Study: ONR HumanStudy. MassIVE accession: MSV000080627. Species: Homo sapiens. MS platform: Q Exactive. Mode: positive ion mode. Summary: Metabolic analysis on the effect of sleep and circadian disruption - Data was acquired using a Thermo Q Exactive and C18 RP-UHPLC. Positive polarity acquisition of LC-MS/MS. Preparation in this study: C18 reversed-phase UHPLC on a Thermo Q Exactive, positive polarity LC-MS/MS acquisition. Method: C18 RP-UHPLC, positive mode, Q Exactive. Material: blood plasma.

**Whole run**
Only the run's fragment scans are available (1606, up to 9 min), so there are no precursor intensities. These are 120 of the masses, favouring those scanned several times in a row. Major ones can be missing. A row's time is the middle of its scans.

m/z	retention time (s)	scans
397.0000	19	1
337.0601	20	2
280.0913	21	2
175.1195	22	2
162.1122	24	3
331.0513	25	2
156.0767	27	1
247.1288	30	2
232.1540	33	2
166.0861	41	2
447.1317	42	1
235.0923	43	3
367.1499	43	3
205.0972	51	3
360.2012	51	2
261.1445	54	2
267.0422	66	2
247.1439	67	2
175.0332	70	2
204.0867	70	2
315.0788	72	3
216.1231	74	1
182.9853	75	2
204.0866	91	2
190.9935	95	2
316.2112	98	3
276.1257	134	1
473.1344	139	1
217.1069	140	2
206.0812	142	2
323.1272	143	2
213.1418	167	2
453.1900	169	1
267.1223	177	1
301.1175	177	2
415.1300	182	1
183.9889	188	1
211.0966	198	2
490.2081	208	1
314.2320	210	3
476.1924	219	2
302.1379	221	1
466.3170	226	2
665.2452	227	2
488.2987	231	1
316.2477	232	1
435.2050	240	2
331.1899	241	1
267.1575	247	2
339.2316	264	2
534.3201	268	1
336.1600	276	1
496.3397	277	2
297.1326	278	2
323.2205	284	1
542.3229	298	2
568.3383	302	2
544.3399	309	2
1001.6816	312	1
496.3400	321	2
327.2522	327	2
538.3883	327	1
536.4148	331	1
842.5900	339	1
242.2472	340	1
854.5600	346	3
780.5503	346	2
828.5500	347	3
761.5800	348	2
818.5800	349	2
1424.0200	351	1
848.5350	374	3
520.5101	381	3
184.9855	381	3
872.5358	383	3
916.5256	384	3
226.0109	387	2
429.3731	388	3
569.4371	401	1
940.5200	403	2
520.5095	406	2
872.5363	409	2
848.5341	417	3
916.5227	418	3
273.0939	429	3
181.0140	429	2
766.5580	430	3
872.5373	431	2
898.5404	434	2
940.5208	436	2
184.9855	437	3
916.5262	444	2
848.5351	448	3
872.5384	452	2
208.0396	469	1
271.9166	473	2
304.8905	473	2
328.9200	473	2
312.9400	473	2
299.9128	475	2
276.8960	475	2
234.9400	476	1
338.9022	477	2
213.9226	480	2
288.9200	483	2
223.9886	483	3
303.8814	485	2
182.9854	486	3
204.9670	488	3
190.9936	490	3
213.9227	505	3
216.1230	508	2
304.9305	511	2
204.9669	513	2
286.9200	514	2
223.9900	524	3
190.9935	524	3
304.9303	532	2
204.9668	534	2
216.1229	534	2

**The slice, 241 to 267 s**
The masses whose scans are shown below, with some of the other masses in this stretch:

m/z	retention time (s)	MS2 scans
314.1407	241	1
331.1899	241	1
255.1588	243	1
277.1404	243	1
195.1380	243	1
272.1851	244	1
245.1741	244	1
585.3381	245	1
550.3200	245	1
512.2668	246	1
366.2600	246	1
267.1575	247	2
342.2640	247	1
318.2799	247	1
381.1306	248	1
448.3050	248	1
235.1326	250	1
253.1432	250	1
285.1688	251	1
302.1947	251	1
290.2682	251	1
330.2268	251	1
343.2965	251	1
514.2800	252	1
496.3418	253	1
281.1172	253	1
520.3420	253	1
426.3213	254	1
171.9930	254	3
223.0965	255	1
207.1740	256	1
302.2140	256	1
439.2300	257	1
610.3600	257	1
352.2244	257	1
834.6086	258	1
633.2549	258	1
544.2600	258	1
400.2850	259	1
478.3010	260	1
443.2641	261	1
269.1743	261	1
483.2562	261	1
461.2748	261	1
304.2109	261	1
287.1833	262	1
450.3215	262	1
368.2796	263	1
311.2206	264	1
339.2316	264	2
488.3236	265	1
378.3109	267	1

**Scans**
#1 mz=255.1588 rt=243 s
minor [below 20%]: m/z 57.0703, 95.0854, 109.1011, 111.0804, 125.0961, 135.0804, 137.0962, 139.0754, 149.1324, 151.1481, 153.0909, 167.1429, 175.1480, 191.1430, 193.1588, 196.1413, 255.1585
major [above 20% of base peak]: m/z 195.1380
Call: Likely formula C14H22O4 ([M+H]+, ion C14H23O4+). Confidence 0.91.
Peak formulas, by exact mass:
  57.0703 C4H9+
  109.1011 C8H13+
  137.0962 C9H13O+
  139.0754 C8H11O2+
  149.1324 C11H17+
  151.1481 C11H19+
  167.1429 C11H19O+ (C3H4O3 lost)
  195.1380 C12H19O2+ (C2H4O2 lost)
  255.1585 precursor

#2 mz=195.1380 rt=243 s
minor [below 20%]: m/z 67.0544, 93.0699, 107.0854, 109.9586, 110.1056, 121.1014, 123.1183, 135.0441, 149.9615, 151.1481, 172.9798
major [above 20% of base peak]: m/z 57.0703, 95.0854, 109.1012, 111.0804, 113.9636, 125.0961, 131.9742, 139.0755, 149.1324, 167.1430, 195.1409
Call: Composition C12H19O2+; not identified further. Confidence 1.00.
Peak formulas, by exact mass:
  57.0703 C4H9+
  67.0544 C5H7+
  93.0699 C7H9+
  95.0854 C7H11+
  107.0854 C8H11+ (C4H8O2 lost)
  109.1012 C8H13+ (C4H6O2 lost)
  111.0804 C7H11O+ (C5H8O lost)
  121.1014 C9H13+ (C3H6O2 lost)
  125.0961 C8H13O+ (C4H6O lost)
  139.0755 C8H11O2+ (C4H8 lost)
  149.1324 C11H17+ (CH2O2 lost)
  151.1481 C11H19+ (CO2 lost)
  167.1430 C11H19O+ (CO lost)

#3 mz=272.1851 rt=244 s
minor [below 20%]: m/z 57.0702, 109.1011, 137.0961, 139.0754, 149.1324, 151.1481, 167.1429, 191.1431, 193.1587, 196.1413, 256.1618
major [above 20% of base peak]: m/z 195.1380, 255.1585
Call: Comes out with scan 1, and together they fit one molecule, C14H22O4, as [M+H]+ there and [M+NH4]+ here. That would make the ion C14H26NO4+.
Candidates for C14H22O4 [M+NH4]+, with the chance of each:
  CCC1(C(C)C)OC(=O)C(=C(C)OC(C)=O)C1C, p=0.17
  CC(C)(C)CC(C)(C)C1=CC(=O)OC1CC(=O)O, p=0.06
  CCC1(CC)OC(=O)C(=C(C)OC(C)=O)C1(C)C, p=0.05
  none of these, p=0.72
Peak formulas, by exact mass:
  109.1011 C8H13+
  139.0754 C8H11O2+
  149.1324 C11H17+
  151.1481 C11H19+
  195.1380 C12H19O2+ (C2H7NO2 lost)
  255.1585 C14H23O4+ (NH3 lost)

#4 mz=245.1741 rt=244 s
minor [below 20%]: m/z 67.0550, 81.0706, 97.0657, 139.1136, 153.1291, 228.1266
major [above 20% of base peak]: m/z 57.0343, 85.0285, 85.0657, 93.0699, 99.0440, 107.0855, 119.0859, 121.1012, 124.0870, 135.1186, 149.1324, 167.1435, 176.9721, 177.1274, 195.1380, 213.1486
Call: Likely formula C13H24O4 ([M+H]+, ion C13H25O4+). Confidence 0.76.
Candidates for C13H24O4 [M+H]+, with the chance of each:
  12-methoxy-12-oxododecanoic acid, COC(=O)CCCCCCCCCCC(=O)O, p=0.25
  none of these, p=0.75
Peak formulas, by exact mass:
  57.0343 C3H5O+
  67.0550 C5H7+
  81.0706 C6H9+
  85.0285 C4H5O2+
  85.0657 C5H9O+
  93.0699 C7H9+
  97.0657 C6H9O+
  99.0440 C5H7O2+
  107.0855 C8H11+
  119.0859 C9H11+
  121.1012 C9H13+
  149.1324 C11H17+
  167.1435 C11H19O+ (C2H6O3 lost)
  177.1274 C12H17O+
  195.1380 C12H19O2+
  213.1486 C12H21O3+ (CH4O lost)

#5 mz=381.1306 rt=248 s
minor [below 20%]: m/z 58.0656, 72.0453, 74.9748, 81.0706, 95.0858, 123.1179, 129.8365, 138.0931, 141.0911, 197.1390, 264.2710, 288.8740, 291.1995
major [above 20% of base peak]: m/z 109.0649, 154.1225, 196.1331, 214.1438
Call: Ion formula probably C18H25N2O3S2+. Confidence 0.66.
Peak formulas, by exact mass:
  72.0453 C3H6NO+
  109.0649 C7H9O+
  141.0911 C8H13O2+
  154.1225 C9H16NO+
  196.1331 C11H18NO2+
  214.1438 C11H20NO3+

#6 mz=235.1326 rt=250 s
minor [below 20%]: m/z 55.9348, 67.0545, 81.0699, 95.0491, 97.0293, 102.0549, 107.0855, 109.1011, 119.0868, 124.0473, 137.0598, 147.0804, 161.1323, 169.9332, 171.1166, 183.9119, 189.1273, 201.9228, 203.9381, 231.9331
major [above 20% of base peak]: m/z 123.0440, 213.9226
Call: Composition C14H19O3+; not identified further. Another ion of the same compound would help confirm this. Confidence 0.95.
Peak formulas, by exact mass:
  67.0545 C5H7+
  81.0699 C6H9+
  95.0491 C6H7O+
  97.0293 C5H5O2+
  107.0855 C8H11+
  109.1011 C8H13+
  123.0440 C7H7O2+
  137.0598 C8H9O2+ (C6H10O lost)
  147.0804 C10H11O+ (C4H8O2 lost)
  161.1323 C12H17+ (C2H2O3 lost)
  171.1166 C13H15+ (CH2O2 + H2O lost)
  189.1273 C13H17O+ (CH2O2 lost)

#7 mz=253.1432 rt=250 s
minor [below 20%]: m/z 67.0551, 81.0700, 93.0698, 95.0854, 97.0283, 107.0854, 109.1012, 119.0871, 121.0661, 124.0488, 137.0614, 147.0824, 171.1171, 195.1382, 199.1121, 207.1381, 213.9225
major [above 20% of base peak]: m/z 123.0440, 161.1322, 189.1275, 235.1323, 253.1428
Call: Composition C14H21O4+; not identified further. Confidence 1.00.
Peak formulas, by exact mass:
  67.0551 C5H7+
  81.0700 C6H9+
  93.0698 C7H9+
  95.0854 C7H11+
  97.0283 C5H5O2+
  107.0854 C8H11+
  109.1012 C8H13+
  123.0440 C7H7O2+
  161.1322 C12H17+ (C2H4O4 lost)
  171.1171 C13H15+
  189.1275 C13H17O+ (CH2O2 + H2O lost)
  195.1382 C12H19O2+ (C2H2O2 lost)
  199.1121 C14H15O+ (3 H2O lost)
  207.1381 C13H19O2+ (CH2O2 lost)
  235.1323 C14H19O3+ (H2O lost)
  253.1428 precursor

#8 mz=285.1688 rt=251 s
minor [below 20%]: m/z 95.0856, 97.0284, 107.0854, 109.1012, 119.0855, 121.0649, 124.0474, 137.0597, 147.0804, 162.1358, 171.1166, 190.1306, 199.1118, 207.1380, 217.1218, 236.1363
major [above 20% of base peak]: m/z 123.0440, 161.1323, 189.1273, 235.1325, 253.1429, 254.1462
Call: Likely formula C15H24O5 ([M+H]+, ion C15H25O5+). Confidence 0.97.
Peak formulas, by exact mass:
  95.0856 C7H11+
  97.0284 C5H5O2+
  107.0854 C8H11+
  109.1012 C8H13+
  119.0855 C9H11+
  121.0649 C8H9O+
  123.0440 C7H7O2+
  137.0597 C8H9O2+
  147.0804 C10H11O+
  161.1323 C12H17+
  171.1166 C13H15+
  189.1273 C13H17O+
  199.1118 C14H15O+
  207.1380 C13H19O2+ (C2H6O3 lost)
  217.1218 C14H17O2+
  235.1325 C14H19O3+
  253.1429 C14H21O4+ (CH4O lost)

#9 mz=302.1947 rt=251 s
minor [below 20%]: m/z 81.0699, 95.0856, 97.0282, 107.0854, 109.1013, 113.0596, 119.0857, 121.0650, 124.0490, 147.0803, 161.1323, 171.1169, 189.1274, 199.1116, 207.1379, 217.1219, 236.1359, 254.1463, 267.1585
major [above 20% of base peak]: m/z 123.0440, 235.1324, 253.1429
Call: Comes out with scan 8, and the two masses fit one molecule, C15H24O5, as [M+H]+ there and [M+NH4]+ here. So this ion is probably C15H28NO5+.
Peak formulas, by exact mass:
  107.0854 C8H11+
  123.0440 C7H7O2+
  147.0803 C10H11O+
  161.1323 C12H17+
  171.1169 C13H15+
  189.1274 C13H17O+
  207.1379 C13H19O2+
  235.1324 C14H19O3+
  253.1429 C14H21O4+
  267.1585 C15H23O4+ (H2O + NH3 lost)

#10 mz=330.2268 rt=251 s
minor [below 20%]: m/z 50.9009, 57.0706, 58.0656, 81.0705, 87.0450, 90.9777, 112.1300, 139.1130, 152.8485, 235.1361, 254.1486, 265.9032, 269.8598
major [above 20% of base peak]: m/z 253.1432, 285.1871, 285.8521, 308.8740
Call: Ion formula probably C17H32NO5+. Much of the strong signal is not assigned to this ion.

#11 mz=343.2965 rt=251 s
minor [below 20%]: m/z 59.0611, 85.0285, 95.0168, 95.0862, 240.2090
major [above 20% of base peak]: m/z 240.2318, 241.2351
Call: Composition C19H39N2O3+; not identified further. Confidence 1.00. Class: Carboxylic acids and derivatives.
Peak formulas, by exact mass:
  59.0611 C2H7N2+
  85.0285 C4H5O2+
  95.0862 C7H11+
  240.2318 C15H30NO+

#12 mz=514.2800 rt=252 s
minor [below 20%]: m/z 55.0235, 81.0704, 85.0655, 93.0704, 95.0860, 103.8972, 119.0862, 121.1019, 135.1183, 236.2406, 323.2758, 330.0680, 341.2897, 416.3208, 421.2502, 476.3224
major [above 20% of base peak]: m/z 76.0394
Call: C26H43NO7S, seen as [M+H]+; assigned to Sulfoglycolithocholic acid, CC(CCC(=O)NCC(=O)O)C1CCC2C3CCC4CC(OS(=O)(=O)O)CCC4(C)C3CCC12C. Confidence 0.91. Class: Steroids and steroid derivatives.
Candidates for C26H43NO7S [M+H]+, with the chance of each:
  Sulfoglycolithocholic acid, CC(CCC(=O)NCC(=O)O)C1CCC2C3CCC4CC(OS(=O)(=O)O)CCC4(C)C3CCC12C, p=0.91
  none of these, p=0.09
Peak formulas, by exact mass:
  76.0394 C2H6NO2+
  81.0704 C6H9+
  85.0655 C5H9O+
  93.0704 C7H9+
  95.0860 C7H11+
  119.0862 C9H11+
  121.1019 C9H13+
  323.2758 C21H39S+
  341.2897 C21H41OS+

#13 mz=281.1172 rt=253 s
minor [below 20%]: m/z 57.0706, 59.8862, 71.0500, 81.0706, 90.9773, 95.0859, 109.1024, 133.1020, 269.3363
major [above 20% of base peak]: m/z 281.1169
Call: Ion formula probably C18H17O3+. Confidence 0.69.
Peak formulas, by exact mass:
  57.0706 C4H9+
  71.0500 C4H7O+
  81.0706 C6H9+
  95.0859 C7H11+
  133.1020 C10H13+
  281.1169 precursor

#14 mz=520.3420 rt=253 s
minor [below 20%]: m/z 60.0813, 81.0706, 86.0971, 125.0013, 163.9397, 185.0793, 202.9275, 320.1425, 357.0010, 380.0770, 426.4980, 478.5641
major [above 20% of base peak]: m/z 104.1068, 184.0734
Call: lysophosphatidylcholine; LPC 18:2; C26H50NO7P; [M+H]+.
Peak formulas, by exact mass:
  86.0971 C5H12N+
  104.1068 C5H14NO+
  184.0734 C5H15NO4P+

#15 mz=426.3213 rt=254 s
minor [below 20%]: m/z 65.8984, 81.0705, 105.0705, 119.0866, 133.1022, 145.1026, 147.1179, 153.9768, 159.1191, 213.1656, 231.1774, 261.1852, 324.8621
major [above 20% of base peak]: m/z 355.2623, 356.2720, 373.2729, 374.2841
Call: Tentative: cholic acid (C24H40O5, [M+NH4]+), C12(C)CCC(O)CC1CC(O)C1C2CC(O)C2(C)C(C(C)CCC(=O)O)CCC12, or a close isomer. Compound class: Steroids and steroid derivatives.
Peak formulas, by exact mass:
  81.0705 C6H9+
  105.0705 C8H9+
  119.0866 C9H11+
  133.1022 C10H13+
  147.1179 C11H15+
  355.2623 C24H35O2+
  356.2720 C24H36O2+•
  373.2729 C24H37O3+ (2 H2O + NH3 lost)

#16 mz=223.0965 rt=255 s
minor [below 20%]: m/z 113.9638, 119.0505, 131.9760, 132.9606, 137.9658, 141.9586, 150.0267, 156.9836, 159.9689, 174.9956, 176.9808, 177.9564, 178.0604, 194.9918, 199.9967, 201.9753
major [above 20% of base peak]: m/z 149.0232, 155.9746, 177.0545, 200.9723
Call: C12H14O4, seen as [M+H]+; assigned to Diethyl phthalate, CCOC(=O)c1ccccc1C(=O)OCC. Confidence 0.92. Class: Benzene and substituted derivatives.
Candidates for C12H14O4 [M+H]+, with the chance of each:
  Diethyl phthalate, CCOC(=O)c1ccccc1C(=O)OCC, p=0.92
  none of these, p=0.08
Peak formulas, by exact mass:
  149.0232 C8H5O3+ (C4H10O lost)
  177.0545 C10H9O3+ (C2H6O lost)

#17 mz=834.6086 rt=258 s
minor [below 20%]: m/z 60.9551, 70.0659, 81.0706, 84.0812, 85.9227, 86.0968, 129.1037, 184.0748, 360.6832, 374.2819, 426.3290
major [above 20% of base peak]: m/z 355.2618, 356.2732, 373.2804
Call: Appears at about the same time as scan 15, and together they fit one molecule, C24H40O5, as [M+NH4]+ there and [2M+NH4]+ here. That would make the ion C48H84NO10+.
Peak formulas, by exact mass:
  81.0706 C6H9+
  184.0748 C12H10NO+
  355.2618 C24H35O2+
  356.2732 C24H36O2+•
  426.3290 C32H42+•

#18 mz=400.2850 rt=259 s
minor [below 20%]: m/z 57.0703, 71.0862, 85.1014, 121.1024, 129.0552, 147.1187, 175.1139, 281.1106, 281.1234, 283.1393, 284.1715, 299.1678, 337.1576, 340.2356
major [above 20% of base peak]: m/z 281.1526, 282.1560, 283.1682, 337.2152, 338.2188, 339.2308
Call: Likely formula C25H34O3 ([M+NH4]+, ion C25H38NO3+). Confidence 0.72.
Peak formulas, by exact mass:
  57.0703 C4H9+
  283.1682 C19H23O2+
  337.2152 C23H29O2+
  339.2308 C23H31O2+ (C2H7NO lost)

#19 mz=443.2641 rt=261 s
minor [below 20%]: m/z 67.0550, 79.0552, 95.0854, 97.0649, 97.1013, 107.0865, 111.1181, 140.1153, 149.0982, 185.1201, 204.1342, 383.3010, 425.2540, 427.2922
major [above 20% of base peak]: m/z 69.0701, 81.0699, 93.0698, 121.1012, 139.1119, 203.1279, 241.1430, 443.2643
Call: Ion formula probably C23H39O8+. Confidence 0.70.
Peak formulas, by exact mass:
  67.0550 C5H7+
  69.0701 C5H9+
  79.0552 C6H7+
  81.0699 C6H9+
  93.0698 C7H9+
  95.0854 C7H11+
  97.0649 C6H9O+
  97.1013 C7H13+
  107.0865 C8H11+
  121.1012 C9H13+
  139.1119 C9H15O+
  203.1279 C10H19O4+
  241.1430 C13H21O4+
  425.2540 C23H37O7+ (H2O lost)
  443.2643 precursor

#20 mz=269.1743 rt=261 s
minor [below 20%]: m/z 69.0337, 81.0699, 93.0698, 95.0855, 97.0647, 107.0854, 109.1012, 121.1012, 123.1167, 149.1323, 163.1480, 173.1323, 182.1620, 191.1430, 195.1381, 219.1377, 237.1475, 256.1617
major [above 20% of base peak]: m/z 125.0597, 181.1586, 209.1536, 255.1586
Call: Likely formula C15H24O4 ([M+H]+, ion C15H25O4+). Confidence 0.97.
Peak formulas, by exact mass:
  69.0337 C4H5O+
  81.0699 C6H9+
  93.0698 C7H9+
  95.0855 C7H11+
  97.0647 C6H9O+
  107.0854 C8H11+
  109.1012 C8H13+
  121.1012 C9H13+
  123.1167 C9H15+
  125.0597 C7H9O2+
  149.1323 C11H17+
  163.1480 C12H19+
  173.1323 C13H17+
  181.1586 C12H21O+ (C3H4O3 lost)
  191.1430 C13H19O+ (C2H6O3 lost)
  195.1381 C12H19O2+ (C3H6O2 lost)
  209.1536 C13H21O2+ (C2H4O2 lost)
  219.1377 C14H19O2+
  237.1475 C14H21O3+ (CH4O lost)
  255.1586 C14H23O4+ (CH2 lost)

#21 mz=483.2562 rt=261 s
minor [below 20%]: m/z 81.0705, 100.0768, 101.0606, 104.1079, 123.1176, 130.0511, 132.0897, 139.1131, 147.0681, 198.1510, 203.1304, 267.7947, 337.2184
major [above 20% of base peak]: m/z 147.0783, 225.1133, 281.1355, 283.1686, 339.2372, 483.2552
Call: Composition C23H40NaO9+; not identified further. Another ion of the same compound would help confirm this. Confidence 0.98.
Peak formulas, by exact mass:
  81.0705 C6H9+
  101.0606 C5H9O2+
  123.1176 C9H15+
  147.0783 C8H12NaO+
  225.1133 C12H17O4+
  281.1355 C13H22NaO5+
  339.2372 C16H35O7+
  483.2552 precursor

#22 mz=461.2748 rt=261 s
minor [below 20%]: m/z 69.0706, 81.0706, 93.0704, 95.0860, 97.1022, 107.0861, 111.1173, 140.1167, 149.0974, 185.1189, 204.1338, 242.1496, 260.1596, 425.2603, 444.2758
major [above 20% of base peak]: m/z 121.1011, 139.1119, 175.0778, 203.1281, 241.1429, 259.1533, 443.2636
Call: Ion formula probably C23H41O9+. Another ion of the same compound would help confirm this. Confidence 0.63.
Peak formulas, by exact mass:
  69.0706 C5H9+
  81.0706 C6H9+
  93.0704 C7H9+
  95.0860 C7H11+
  97.1022 C7H13+
  107.0861 C8H11+
  111.1173 C8H15+
  121.1011 C9H13+
  139.1119 C9H15O+
  203.1281 C10H19O4+
  241.1429 C13H21O4+
  259.1533 C13H23O5+
  443.2636 C23H39O8+ (H2O lost)

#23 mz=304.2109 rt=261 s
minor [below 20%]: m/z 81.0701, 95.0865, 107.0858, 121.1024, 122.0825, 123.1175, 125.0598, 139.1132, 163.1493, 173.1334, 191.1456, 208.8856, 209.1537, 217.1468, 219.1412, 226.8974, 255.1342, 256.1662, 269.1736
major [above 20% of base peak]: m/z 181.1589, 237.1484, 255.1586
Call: Likely formula C15H26O5 ([M+NH4]+, ion C15H30NO5+). Confidence 0.95.
Peak formulas, by exact mass:
  81.0701 C6H9+
  95.0865 C7H11+
  123.1175 C9H15+
  125.0598 C7H9O2+
  181.1589 C12H21O+
  209.1537 C13H21O2+
  217.1468 C14H19NO+•
  237.1484 C14H21O3+
  255.1586 C14H23O4+
  269.1736 C15H25O4+ (H2O + NH3 lost)

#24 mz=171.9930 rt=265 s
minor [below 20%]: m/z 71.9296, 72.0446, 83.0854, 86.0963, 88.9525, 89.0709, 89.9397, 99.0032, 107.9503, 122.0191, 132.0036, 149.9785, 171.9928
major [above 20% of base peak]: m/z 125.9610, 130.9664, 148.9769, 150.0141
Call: Likely inorganic or metal-containing ion. Confidence 0.80.

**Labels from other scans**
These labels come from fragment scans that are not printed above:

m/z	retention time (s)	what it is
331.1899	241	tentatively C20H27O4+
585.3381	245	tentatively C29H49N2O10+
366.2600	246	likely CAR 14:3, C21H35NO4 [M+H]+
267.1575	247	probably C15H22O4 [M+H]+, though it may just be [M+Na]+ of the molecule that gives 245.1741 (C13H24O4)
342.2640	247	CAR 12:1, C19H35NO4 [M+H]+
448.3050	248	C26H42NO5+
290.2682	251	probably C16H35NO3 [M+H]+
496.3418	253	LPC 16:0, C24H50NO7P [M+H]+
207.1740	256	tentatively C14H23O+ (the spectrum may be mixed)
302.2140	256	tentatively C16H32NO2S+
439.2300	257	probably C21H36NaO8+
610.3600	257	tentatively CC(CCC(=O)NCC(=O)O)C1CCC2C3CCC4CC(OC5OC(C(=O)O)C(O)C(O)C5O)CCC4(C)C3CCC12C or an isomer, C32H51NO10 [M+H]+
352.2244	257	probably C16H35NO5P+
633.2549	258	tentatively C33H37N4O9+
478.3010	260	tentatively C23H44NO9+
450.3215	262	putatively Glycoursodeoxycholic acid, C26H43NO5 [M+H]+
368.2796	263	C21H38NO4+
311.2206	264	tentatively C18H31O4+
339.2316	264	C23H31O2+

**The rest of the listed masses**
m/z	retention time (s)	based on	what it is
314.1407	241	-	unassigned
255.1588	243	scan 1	probably C14H22O4 [M+H]+
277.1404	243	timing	probably [M+Na]+ of the molecule that gives 255.1588 (C14H22O4)
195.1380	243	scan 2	C12H19O2+
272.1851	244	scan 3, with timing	probably [M+NH4]+ of the molecule that gives 255.1588 (C14H22O4)
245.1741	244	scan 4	probably C13H24O4 [M+H]+
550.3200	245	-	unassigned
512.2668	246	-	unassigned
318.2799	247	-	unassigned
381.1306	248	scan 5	tentatively C18H25N2O3S2+
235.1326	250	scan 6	probably C14H19O3+
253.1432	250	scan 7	C14H21O4+
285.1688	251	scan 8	probably C15H24O5 [M+H]+
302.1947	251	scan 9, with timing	probably [M+NH4]+ of the molecule that gives 285.1688 (C15H24O5)
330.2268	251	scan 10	tentatively C17H32NO5+ (the spectrum may be mixed)
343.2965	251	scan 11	C19H39N2O3+
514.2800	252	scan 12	Sulfoglycolithocholic acid, C26H43NO7S [M+H]+
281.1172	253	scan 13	tentatively C18H17O3+
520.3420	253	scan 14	LPC 18:2, C26H50NO7P [M+H]+
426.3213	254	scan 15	tentatively cholic acid or an isomer, C24H40O5 [M+NH4]+
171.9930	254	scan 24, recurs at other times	probably an inorganic or metal-containing ion (perhaps background, or a peak's tail)
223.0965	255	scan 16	Diethyl phthalate, C12H14O4 [M+H]+, usually a lab contaminant
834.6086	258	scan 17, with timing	probably [2M+NH4]+ of the molecule that gives 426.3213 (tentatively cholic acid or an isomer)
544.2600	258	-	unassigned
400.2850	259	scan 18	probably C25H34O3 [M+NH4]+
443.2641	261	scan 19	tentatively C23H39O8+
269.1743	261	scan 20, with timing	probably [M+H-H2O]+ of the molecule that gives 304.2109 (C15H26O5)
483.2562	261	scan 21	probably C23H40NaO9+
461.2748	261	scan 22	tentatively C23H41O9+
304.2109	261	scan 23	probably C15H26O5 [M+NH4]+
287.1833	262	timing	probably [M+H]+ of the molecule that gives 304.2109 (C15H26O5)
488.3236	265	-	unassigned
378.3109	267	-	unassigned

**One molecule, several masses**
- At 243 s, 3 masses probably come from one molecule, C14H22O4: 255.1588 [M+H]+, 277.1404 [M+Na]+ and 272.1851 [M+NH4]+.
- At 251 s, 2 masses probably come from one molecule, C15H24O5: 285.1688 [M+H]+ and 302.1947 [M+NH4]+.
- At 254 s, 2 masses probably come from one molecule, tentatively cholic acid or an isomer (C24H40O5): 426.3213 [M+NH4]+ and 834.6086 [2M+NH4]+.
- At 261 s, 3 masses probably come from one molecule, C15H26O5: 304.2109 [M+NH4]+, 287.1833 [M+H]+ and 269.1743 [M+H-H2O]+.